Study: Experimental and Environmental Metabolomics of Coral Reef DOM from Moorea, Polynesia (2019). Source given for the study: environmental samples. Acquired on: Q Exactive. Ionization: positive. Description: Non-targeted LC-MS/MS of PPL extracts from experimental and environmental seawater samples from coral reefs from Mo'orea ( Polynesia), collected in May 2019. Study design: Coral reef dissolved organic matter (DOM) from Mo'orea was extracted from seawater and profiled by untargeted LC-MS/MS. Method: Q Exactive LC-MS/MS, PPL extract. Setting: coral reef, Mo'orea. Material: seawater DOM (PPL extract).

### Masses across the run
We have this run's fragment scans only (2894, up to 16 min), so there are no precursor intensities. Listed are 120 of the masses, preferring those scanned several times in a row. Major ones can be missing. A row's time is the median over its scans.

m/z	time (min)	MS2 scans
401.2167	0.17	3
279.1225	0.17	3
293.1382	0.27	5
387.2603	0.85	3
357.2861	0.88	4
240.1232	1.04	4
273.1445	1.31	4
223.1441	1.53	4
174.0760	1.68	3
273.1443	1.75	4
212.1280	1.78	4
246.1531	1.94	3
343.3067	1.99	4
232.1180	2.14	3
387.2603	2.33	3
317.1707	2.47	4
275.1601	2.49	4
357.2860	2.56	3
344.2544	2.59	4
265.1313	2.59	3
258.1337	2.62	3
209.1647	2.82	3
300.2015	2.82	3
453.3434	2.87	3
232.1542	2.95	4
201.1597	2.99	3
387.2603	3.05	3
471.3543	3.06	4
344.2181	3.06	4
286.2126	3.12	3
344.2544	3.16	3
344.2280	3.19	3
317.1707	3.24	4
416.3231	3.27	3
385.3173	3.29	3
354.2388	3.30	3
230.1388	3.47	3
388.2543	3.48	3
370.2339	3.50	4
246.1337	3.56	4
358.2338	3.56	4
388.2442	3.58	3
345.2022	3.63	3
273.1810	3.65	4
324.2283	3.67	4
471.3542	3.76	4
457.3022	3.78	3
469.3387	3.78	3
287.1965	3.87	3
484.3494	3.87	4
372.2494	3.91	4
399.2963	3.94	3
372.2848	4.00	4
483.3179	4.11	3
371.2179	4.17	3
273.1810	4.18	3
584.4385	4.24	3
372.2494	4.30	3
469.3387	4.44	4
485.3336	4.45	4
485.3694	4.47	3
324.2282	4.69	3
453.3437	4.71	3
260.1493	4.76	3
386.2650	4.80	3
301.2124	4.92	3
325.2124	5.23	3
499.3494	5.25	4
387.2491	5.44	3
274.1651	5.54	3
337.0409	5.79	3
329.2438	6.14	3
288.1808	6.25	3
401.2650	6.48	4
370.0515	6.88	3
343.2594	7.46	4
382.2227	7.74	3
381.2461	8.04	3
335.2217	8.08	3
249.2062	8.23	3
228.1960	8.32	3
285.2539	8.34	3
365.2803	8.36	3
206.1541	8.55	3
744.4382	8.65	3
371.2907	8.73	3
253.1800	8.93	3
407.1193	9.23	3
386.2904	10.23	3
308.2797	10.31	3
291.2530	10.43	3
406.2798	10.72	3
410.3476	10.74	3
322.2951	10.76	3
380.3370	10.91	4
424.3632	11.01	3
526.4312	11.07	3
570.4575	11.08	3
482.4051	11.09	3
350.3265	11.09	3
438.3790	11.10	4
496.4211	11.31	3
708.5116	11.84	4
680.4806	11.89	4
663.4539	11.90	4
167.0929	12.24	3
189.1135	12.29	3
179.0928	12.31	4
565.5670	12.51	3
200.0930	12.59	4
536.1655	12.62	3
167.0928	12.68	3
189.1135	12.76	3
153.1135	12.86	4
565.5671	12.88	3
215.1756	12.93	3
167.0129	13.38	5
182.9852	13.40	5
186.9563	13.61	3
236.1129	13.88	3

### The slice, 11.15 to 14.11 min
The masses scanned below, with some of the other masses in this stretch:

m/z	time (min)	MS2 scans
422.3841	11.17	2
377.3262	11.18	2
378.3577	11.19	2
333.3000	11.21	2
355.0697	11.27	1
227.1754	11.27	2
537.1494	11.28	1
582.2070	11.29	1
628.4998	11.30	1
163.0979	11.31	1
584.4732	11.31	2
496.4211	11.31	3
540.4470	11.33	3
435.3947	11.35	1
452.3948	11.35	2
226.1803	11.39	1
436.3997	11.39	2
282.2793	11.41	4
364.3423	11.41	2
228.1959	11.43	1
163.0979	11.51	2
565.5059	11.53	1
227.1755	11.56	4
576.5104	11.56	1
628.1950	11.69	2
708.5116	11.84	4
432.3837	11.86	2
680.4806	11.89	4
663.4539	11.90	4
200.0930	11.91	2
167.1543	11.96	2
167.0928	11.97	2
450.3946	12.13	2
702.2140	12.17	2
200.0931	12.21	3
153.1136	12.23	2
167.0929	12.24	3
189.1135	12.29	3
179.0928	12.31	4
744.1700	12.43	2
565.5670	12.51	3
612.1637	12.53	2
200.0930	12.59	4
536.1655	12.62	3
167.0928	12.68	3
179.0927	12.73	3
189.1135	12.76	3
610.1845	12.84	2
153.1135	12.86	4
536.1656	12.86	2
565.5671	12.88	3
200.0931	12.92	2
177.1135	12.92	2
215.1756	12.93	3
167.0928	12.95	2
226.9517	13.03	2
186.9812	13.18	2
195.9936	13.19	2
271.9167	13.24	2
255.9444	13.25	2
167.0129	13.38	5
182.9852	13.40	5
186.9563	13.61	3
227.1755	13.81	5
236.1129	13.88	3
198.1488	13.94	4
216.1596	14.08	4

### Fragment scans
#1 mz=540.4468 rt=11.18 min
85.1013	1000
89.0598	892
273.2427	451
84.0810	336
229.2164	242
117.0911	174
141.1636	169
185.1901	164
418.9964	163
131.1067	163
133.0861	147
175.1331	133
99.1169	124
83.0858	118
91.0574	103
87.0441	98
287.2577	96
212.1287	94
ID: The ion is C28H62NO8+. Confidence 0.97.
Peaks: 83.0858 C6H11+; 85.1013 C6H13+; 87.0441 C4H7O2+; 99.1169 C7H15+; 117.0911 C6H13O2+; 131.1067 C7H15O2+; 141.1636 C10H21+; 175.1331 C9H19O3+; 185.1901 C12H25O+; 212.1287 C11H18NO3+; 229.2164 C14H29O2+; 273.2427 C16H33O3+; 287.2577 C17H35O3+

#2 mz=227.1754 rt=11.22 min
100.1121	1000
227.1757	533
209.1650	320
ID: The ion is C12H23N2O2+. Confidence 1.00.
Peaks: 100.1121 C6H14N+; 209.1650 C12H21N2O+ (loss of H2O); 227.1757 C12H23N2O2+ (precursor)

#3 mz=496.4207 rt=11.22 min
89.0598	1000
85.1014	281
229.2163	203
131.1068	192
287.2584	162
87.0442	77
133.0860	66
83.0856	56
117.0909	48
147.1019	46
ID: Likely formula C26H54O7 ([M+NH4]+, ion C26H58NO7+). Confidence 0.99.
Peaks: 83.0856 C6H11+; 85.1014 C6H13+; 87.0442 C4H7O2+; 117.0909 C6H13O2+; 131.1068 C7H15O2+; 147.1019 C7H15O3+; 229.2163 C14H29O2+

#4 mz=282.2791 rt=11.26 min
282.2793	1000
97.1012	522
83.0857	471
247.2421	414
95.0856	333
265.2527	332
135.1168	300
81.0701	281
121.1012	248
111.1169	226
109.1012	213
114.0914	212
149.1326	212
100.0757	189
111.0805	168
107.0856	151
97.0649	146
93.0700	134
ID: The ion is C18H36NO+. Confidence 1.00.
Peaks: 81.0701 C6H9+; 83.0857 C6H11+; 93.0700 C7H9+; 95.0856 C7H11+; 97.0649 C6H9O+; 97.1012 C7H13+; 100.0757 C5H10NO+; 107.0856 C8H11+; 109.1012 C8H13+; 111.0805 C7H11O+; 111.1169 C8H15+; 114.0914 C6H12NO+; 121.1012 C9H13+; 135.1168 C10H15+; 149.1326 C11H17+; 247.2421 C18H31+ (loss of H2O + NH3); 265.2527 C18H33O+ (loss of NH3); 282.2793 C18H36NO+ (precursor)

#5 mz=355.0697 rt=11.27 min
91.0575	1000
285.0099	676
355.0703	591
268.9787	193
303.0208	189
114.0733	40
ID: Likely siloxane background ion. Confidence 0.95.

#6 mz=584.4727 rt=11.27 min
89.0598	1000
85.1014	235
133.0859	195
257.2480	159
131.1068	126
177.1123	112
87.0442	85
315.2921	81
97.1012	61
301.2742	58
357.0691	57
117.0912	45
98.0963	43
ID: [M+NH4]+ of C30H62O9; a weak lead is CCCCCCCCOCCOCCOCCOCCOCCOCCOCCOCCOCCCCCC or something close to it. Confidence 0.52.
Peaks: 85.1014 C6H13+; 87.0442 C4H7O2+; 89.0598 C4H9O2+; 97.1012 C7H13+; 117.0912 C6H13O2+; 131.1068 C7H15O2+; 133.0859 C6H13O3+; 177.1123 C8H17O4+; 257.2480 C16H33O2+; 301.2742 C18H37O3+

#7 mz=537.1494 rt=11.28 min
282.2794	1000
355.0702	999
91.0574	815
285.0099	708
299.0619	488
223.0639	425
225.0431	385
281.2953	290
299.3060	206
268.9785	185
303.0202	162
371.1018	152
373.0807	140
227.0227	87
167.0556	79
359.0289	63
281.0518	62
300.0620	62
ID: Likely siloxane background ion. Confidence 0.95.

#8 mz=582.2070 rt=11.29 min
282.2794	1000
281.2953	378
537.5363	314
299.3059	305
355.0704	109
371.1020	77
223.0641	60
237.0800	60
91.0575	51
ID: Likely siloxane background ion. A better scan would help confirm this. Confidence 0.93.

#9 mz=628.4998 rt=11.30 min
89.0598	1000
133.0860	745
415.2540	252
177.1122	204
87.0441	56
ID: [M+NH4]+ of C32H66O10; a weak lead is CCCCCCCCCCCCCCOCCOCCOCCOCCOCCOCCOCCOCCOCCO or something close to it. Confidence 0.66.
Peaks: 87.0441 C4H7O2+; 89.0598 C4H9O2+; 133.0860 C6H13O3+; 177.1122 C8H17O4+; 415.2540 C18H39O10+

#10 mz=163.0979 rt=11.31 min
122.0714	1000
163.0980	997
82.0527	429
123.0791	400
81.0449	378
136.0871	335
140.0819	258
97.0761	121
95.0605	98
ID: The ion is C8H11N4+. Confidence 1.00.
Peaks: 81.0449 C4H5N2+ (loss of C4H6N2); 95.0605 C5H7N2+ (loss of C3H4N2); 97.0761 C5H9N2+ (loss of C3H2N2); 122.0714 C6H8N3+ (loss of C2H3N); 123.0791 C6H9N3+•; 136.0871 C7H10N3+ (loss of HCN); 163.0980 C8H11N4+ (precursor)

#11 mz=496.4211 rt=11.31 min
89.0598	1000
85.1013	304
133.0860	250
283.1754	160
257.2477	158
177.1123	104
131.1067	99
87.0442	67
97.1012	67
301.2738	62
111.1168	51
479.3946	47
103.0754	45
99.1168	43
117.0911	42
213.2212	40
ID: Likely formula C26H54O7 ([M+NH4]+, ion C26H58NO7+). A better scan would help confirm this. Confidence 0.85.
Candidates for C26H54O7 [M+NH4]+, with the chance of each: 3,6,9,12,15,18-Hexaoxadotriacontan-1-ol, CCCCCCCCCCCCCCOCCOCCOCCOCCOCCOCCO, p=28%; CCCCCCCCCCCCC(C)OCCOCCOCCOCCOCCOCCO (in silico), p=5%; something else, p=67%
Peaks: 85.1013 C6H13+; 87.0442 C4H7O2+; 97.1012 C7H13+; 99.1168 C7H15+; 103.0754 C5H11O2+; 111.1168 C8H15+; 117.0911 C6H13O2+; 131.1067 C7H15O2+; 213.2212 C14H29O+; 257.2477 C16H33O2+; 283.1754 C12H27O7+; 479.3946 C26H55O7+ (loss of NH3)

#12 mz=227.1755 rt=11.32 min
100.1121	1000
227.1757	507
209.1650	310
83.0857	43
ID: The ion is C12H23N2O2+. Confidence 1.00.
Peaks: 83.0857 C6H11+; 100.1121 C6H14N+; 209.1650 C12H21N2O+ (loss of H2O); 227.1757 C12H23N2O2+ (precursor)

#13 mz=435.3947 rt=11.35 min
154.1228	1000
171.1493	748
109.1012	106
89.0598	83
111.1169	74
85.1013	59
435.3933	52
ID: The ion is C27H51N2O2+. Confidence 1.00.
Peaks: 85.1013 C6H13+; 109.1012 C8H13+; 111.1169 C8H15+; 154.1228 C9H16NO+; 171.1493 C9H19N2O+; 435.3933 C27H51N2O2+ (precursor)

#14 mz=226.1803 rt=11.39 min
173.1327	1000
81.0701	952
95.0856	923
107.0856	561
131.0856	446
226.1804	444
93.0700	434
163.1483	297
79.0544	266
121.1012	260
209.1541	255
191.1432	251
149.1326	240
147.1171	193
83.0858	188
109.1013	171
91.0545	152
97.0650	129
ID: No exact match. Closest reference: Brassylic acid, O=C(O)CCCCCCCCCCCC(=O)O ([M+H-H2O]+ 227.1642), shifted by -0.9840 (+HN -O). 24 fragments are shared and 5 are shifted. That gives C13H24NO2+. Reads as O replaced by NH (such as acid to amide). Treat the relationship as a lead only.
Peaks: 79.0544 C6H7+; 81.0701 C6H9+; 83.0858 C6H11+; 91.0545 C7H7+; 93.0700 C7H9+; 95.0856 C7H11+; 97.0650 C6H9O+; 107.0856 C8H11+; 109.1013 C8H13+; 121.1012 C9H13+; 131.0856 C10H11+; 147.1171 C11H15+; 149.1326 C11H17+ (loss of C2H7NO2); 163.1483 C12H19+ (loss of CH5NO2); 173.1327 C13H17+ (loss of 2 H2O + NH3); 191.1432 C13H19O+ (loss of H2O + NH3); 209.1541 C13H21O2+ (loss of NH3); 226.1804 C13H24NO2+ (precursor)

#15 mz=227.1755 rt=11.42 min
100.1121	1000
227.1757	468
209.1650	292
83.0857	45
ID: The ion is C12H23N2O2+. Confidence 1.00.
Peaks: 83.0857 C6H11+; 100.1121 C6H14N+; 209.1650 C12H21N2O+ (loss of H2O); 227.1757 C12H23N2O2+ (precursor)

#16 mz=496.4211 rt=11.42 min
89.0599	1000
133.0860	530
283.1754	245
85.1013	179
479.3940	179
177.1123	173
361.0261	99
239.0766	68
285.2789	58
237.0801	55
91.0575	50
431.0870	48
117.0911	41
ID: Likely formula C26H54O7 ([M+NH4]+, ion C26H58NO7+). Confidence 0.98.
Candidates for C26H54O7 [M+NH4]+, with the chance of each: 3,6,9,12,15,18-Hexaoxadotriacontan-1-ol, CCCCCCCCCCCCCCOCCOCCOCCOCCOCCOCCO, p=56%; something else, p=44%
Peaks: 85.1013 C6H13+; 117.0911 C6H13O2+; 283.1754 C12H27O7+; 479.3940 C26H55O7+ (loss of NH3)

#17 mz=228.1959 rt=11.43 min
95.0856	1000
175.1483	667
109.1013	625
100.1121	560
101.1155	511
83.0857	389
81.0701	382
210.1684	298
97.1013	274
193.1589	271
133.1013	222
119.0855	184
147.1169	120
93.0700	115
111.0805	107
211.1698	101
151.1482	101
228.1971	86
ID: The ion is C13H26NO2+. Confidence 1.00.
Peaks: 81.0701 C6H9+; 83.0857 C6H11+; 93.0700 C7H9+; 95.0856 C7H11+; 97.1013 C7H13+; 100.1121 C6H14N+; 109.1013 C8H13+; 111.0805 C7H11O+; 119.0855 C9H11+; 133.1013 C10H13+; 147.1169 C11H15+; 151.1482 C11H19+ (loss of C2H7NO2); 175.1483 C13H19+ (loss of 2 H2O + NH3); 193.1589 C13H21O+ (loss of H2O + NH3); 228.1971 C13H26NO2+ (precursor)

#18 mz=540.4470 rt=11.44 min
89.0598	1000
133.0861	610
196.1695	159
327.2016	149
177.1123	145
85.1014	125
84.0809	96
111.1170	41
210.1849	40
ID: Likely formula C28H58O8 ([M+NH4]+, ion C28H62NO8+). Confidence 0.98.
Candidates for C28H58O8 [M+NH4]+, with the chance of each: CCCCCCCCCCCCCCOCCOCCOCCOCCOCCOCCOCCO, p=46%; something else, p=54%
Peaks: 85.1014 C6H13+; 111.1170 C8H15+; 196.1695 C12H22NO+; 210.1849 C13H24NO+; 327.2016 C14H31O8+

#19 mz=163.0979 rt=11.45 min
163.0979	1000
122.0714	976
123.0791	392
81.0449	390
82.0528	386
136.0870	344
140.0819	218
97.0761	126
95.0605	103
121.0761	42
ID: The ion is C8H11N4+. Confidence 1.00.
Peaks: 81.0449 C4H5N2+ (loss of C4H6N2); 95.0605 C5H7N2+ (loss of C3H4N2); 97.0761 C5H9N2+ (loss of C3H2N2); 121.0761 C7H9N2+ (loss of CH2N2); 122.0714 C6H8N3+ (loss of C2H3N); 123.0791 C6H9N3+•; 136.0870 C7H10N3+ (loss of HCN); 163.0979 C8H11N4+ (precursor)

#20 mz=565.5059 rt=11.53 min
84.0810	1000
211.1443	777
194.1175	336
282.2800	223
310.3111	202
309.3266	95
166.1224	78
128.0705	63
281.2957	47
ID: By mass alone: 166.1224 C10H16NO+, 84.0810 C5H10N+. Formula candidates: C33H65N4O3+, score 0.16.

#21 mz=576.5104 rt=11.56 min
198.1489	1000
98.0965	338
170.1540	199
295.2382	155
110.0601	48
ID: Formula only (level 4): C35H65N3O3, [M+H]+.
Peaks: 98.0965 C6H12N+; 110.0601 C6H8NO+; 170.1540 C10H20NO+; 198.1489 C11H20NO2+; 295.2382 C17H31N2O2+

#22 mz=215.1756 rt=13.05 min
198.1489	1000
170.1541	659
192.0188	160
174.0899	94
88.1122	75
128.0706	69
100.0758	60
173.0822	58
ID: [M+H]+ of C11H22N2O2; a weak lead is N'-pentylhexanediamide, CCCCCNC(=O)CCCCC(N)=O or something close to it. Confidence 0.52.
Candidates for C11H22N2O2 [M+H]+, with the chance of each: N'-pentylhexanediamide, CCCCCNC(=O)CCCCC(N)=O, p=47%; N'-(3-methylbutyl)hexanediamide, CC(C)CCNC(=O)CCCCC(N)=O, p=9%; something else, p=44%
Peaks: 88.1122 C5H14N+; 100.0758 C5H10NO+; 170.1541 C10H20NO+ (loss of CH3NO); 198.1489 C11H20NO2+ (loss of NH3)

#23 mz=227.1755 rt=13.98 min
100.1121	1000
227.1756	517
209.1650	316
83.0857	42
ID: The ion is C12H23N2O2+. Confidence 1.00.
Peaks: 83.0857 C6H11+; 100.1121 C6H14N+; 209.1650 C12H21N2O+ (loss of H2O); 227.1756 C12H23N2O2+ (precursor)

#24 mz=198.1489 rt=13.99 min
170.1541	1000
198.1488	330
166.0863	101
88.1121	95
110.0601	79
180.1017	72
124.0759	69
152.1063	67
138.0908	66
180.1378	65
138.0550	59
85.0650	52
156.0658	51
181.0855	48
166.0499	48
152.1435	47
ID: The ion is C11H20NO2+. Confidence 0.99.
Peaks: 85.0650 C5H9O+; 88.1121 C5H14N+; 110.0601 C6H8NO+ (loss of C5H12O); 124.0759 C7H10NO+ (loss of C4H10O); 138.0908 C8H12NO+ (loss of C3H8O); 152.1063 C9H14NO+ (loss of C2H6O); 152.1435 C10H18N+ (loss of CH2O2); 170.1541 C10H20NO+ (loss of CO); 180.1378 C11H18NO+ (loss of H2O); 198.1488 C11H20NO2+ (precursor)

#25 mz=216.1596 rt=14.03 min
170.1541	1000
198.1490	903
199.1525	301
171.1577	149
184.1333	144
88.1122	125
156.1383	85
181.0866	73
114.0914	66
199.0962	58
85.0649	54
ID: Likely formula C11H21NO3 ([M+H]+, ion C11H22NO3+). Confidence 1.00.
Candidates for C11H21NO3 [M+H]+, with the chance of each: 6-oxo-6-(pentylamino)hexanoic acid, CCCCCNC(=O)CCCCC(=O)O, p=14%; 6-(3-methylbutylamino)-6-oxohexanoic acid, CC(C)CCNC(=O)CCCCC(=O)O, p=6%; 6-(2-methylbutylamino)-6-oxohexanoic acid, CCC(C)CNC(=O)CCCCC(=O)O, p=4%; something else, p=76%
Peaks: 85.0649 C5H9O+; 88.1122 C5H14N+; 114.0914 C6H12NO+; 156.1383 C9H18NO+ (loss of C2H4O2); 170.1541 C10H20NO+ (loss of CH2O2); 184.1333 C10H18NO2+ (loss of CH4O); 198.1490 C11H20NO2+ (loss of H2O)

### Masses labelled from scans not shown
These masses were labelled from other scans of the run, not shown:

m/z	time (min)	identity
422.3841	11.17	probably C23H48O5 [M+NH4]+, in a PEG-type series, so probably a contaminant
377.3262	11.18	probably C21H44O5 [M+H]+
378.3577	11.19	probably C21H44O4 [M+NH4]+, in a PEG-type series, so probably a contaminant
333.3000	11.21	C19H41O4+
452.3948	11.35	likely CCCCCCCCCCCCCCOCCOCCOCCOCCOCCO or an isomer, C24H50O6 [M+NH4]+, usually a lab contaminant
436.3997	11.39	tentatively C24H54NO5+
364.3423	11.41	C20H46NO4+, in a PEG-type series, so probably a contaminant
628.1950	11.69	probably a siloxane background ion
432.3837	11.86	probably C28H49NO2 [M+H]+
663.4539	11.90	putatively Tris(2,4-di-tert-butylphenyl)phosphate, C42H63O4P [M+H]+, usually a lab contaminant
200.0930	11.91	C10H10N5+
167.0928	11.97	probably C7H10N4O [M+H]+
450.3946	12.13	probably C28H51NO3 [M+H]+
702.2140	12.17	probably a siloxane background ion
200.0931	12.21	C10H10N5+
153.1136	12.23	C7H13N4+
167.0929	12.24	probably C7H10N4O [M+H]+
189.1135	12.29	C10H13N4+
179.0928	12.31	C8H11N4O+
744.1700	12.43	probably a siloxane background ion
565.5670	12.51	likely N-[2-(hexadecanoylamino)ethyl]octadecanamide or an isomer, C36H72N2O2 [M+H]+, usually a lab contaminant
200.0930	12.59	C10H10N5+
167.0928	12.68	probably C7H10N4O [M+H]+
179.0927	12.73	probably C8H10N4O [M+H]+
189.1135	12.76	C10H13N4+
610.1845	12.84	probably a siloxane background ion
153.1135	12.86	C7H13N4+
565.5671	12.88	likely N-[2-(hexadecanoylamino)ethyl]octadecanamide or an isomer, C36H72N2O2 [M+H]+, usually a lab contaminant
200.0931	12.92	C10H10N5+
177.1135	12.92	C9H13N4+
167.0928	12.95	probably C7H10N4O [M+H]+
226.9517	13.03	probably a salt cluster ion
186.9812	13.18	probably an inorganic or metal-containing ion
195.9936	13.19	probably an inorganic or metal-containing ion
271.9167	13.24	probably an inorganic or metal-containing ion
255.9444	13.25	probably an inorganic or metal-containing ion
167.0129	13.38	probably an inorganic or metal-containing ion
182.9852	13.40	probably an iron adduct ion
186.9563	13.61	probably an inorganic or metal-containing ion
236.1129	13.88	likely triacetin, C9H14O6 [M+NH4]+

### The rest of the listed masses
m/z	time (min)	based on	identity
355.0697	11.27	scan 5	probably a siloxane background ion
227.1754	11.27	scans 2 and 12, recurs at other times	C12H23N2O2+ (perhaps background, or a peak's tail)
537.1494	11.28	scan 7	probably a siloxane background ion
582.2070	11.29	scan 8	probably a siloxane background ion
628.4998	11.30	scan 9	tentatively CCCCCCCCCCCCCCOCCOCCOCCOCCOCCOCCOCCOCCOCCO or an isomer, C32H66O10 [M+NH4]+, usually a lab contaminant
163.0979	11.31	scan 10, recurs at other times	C8H11N4+ (perhaps background, or a peak's tail)
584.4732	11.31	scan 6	tentatively CCCCCCCCOCCOCCOCCOCCOCCOCCOCCOCCOCCCCCC or an isomer, C30H62O9 [M+NH4]+, usually a lab contaminant
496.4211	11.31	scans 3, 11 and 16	probably C26H54O7 [M+NH4]+, in a PEG-type series, so probably a contaminant
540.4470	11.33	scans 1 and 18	probably C28H58O8 [M+NH4]+, in a PEG-type series, so probably a contaminant
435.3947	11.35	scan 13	C27H51N2O2+
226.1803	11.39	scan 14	C13H24NO2+
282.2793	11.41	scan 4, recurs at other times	C18H36NO+ (perhaps background, or a peak's tail)
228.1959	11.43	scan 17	C13H26NO2+
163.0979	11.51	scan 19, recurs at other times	C8H11N4+ (perhaps background, or a peak's tail)
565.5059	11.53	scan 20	unknown
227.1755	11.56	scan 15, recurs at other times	C12H23N2O2+ (perhaps background, or a peak's tail)
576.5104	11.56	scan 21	probably C35H65N3O3 [M+H]+
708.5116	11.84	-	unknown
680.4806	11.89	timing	probably [M+NH4]+ of the molecule that gives 663.4539 (putatively Tris(2,4-di-tert-butylphenyl)phosphate), usually a lab contaminant
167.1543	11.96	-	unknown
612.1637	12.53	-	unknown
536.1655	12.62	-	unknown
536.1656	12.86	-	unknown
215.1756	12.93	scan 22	tentatively N'-pentylhexanediamide or an isomer, C11H22N2O2 [M+H]+
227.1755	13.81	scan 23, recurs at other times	C12H23N2O2+ (perhaps background, or a peak's tail)
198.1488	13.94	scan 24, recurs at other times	C11H20NO2+ (perhaps background, or a peak's tail)
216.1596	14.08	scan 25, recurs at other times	probably C11H21NO3 [M+H]+ (perhaps background, or a peak's tail)

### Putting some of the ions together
- At 11.90 min, 2 masses probably come from one molecule, putatively Tris(2,4-di-tert-butylphenyl)phosphate (C42H63O4P), usually a lab contaminant: 663.4539 [M+H]+ and 680.4806 [M+NH4]+.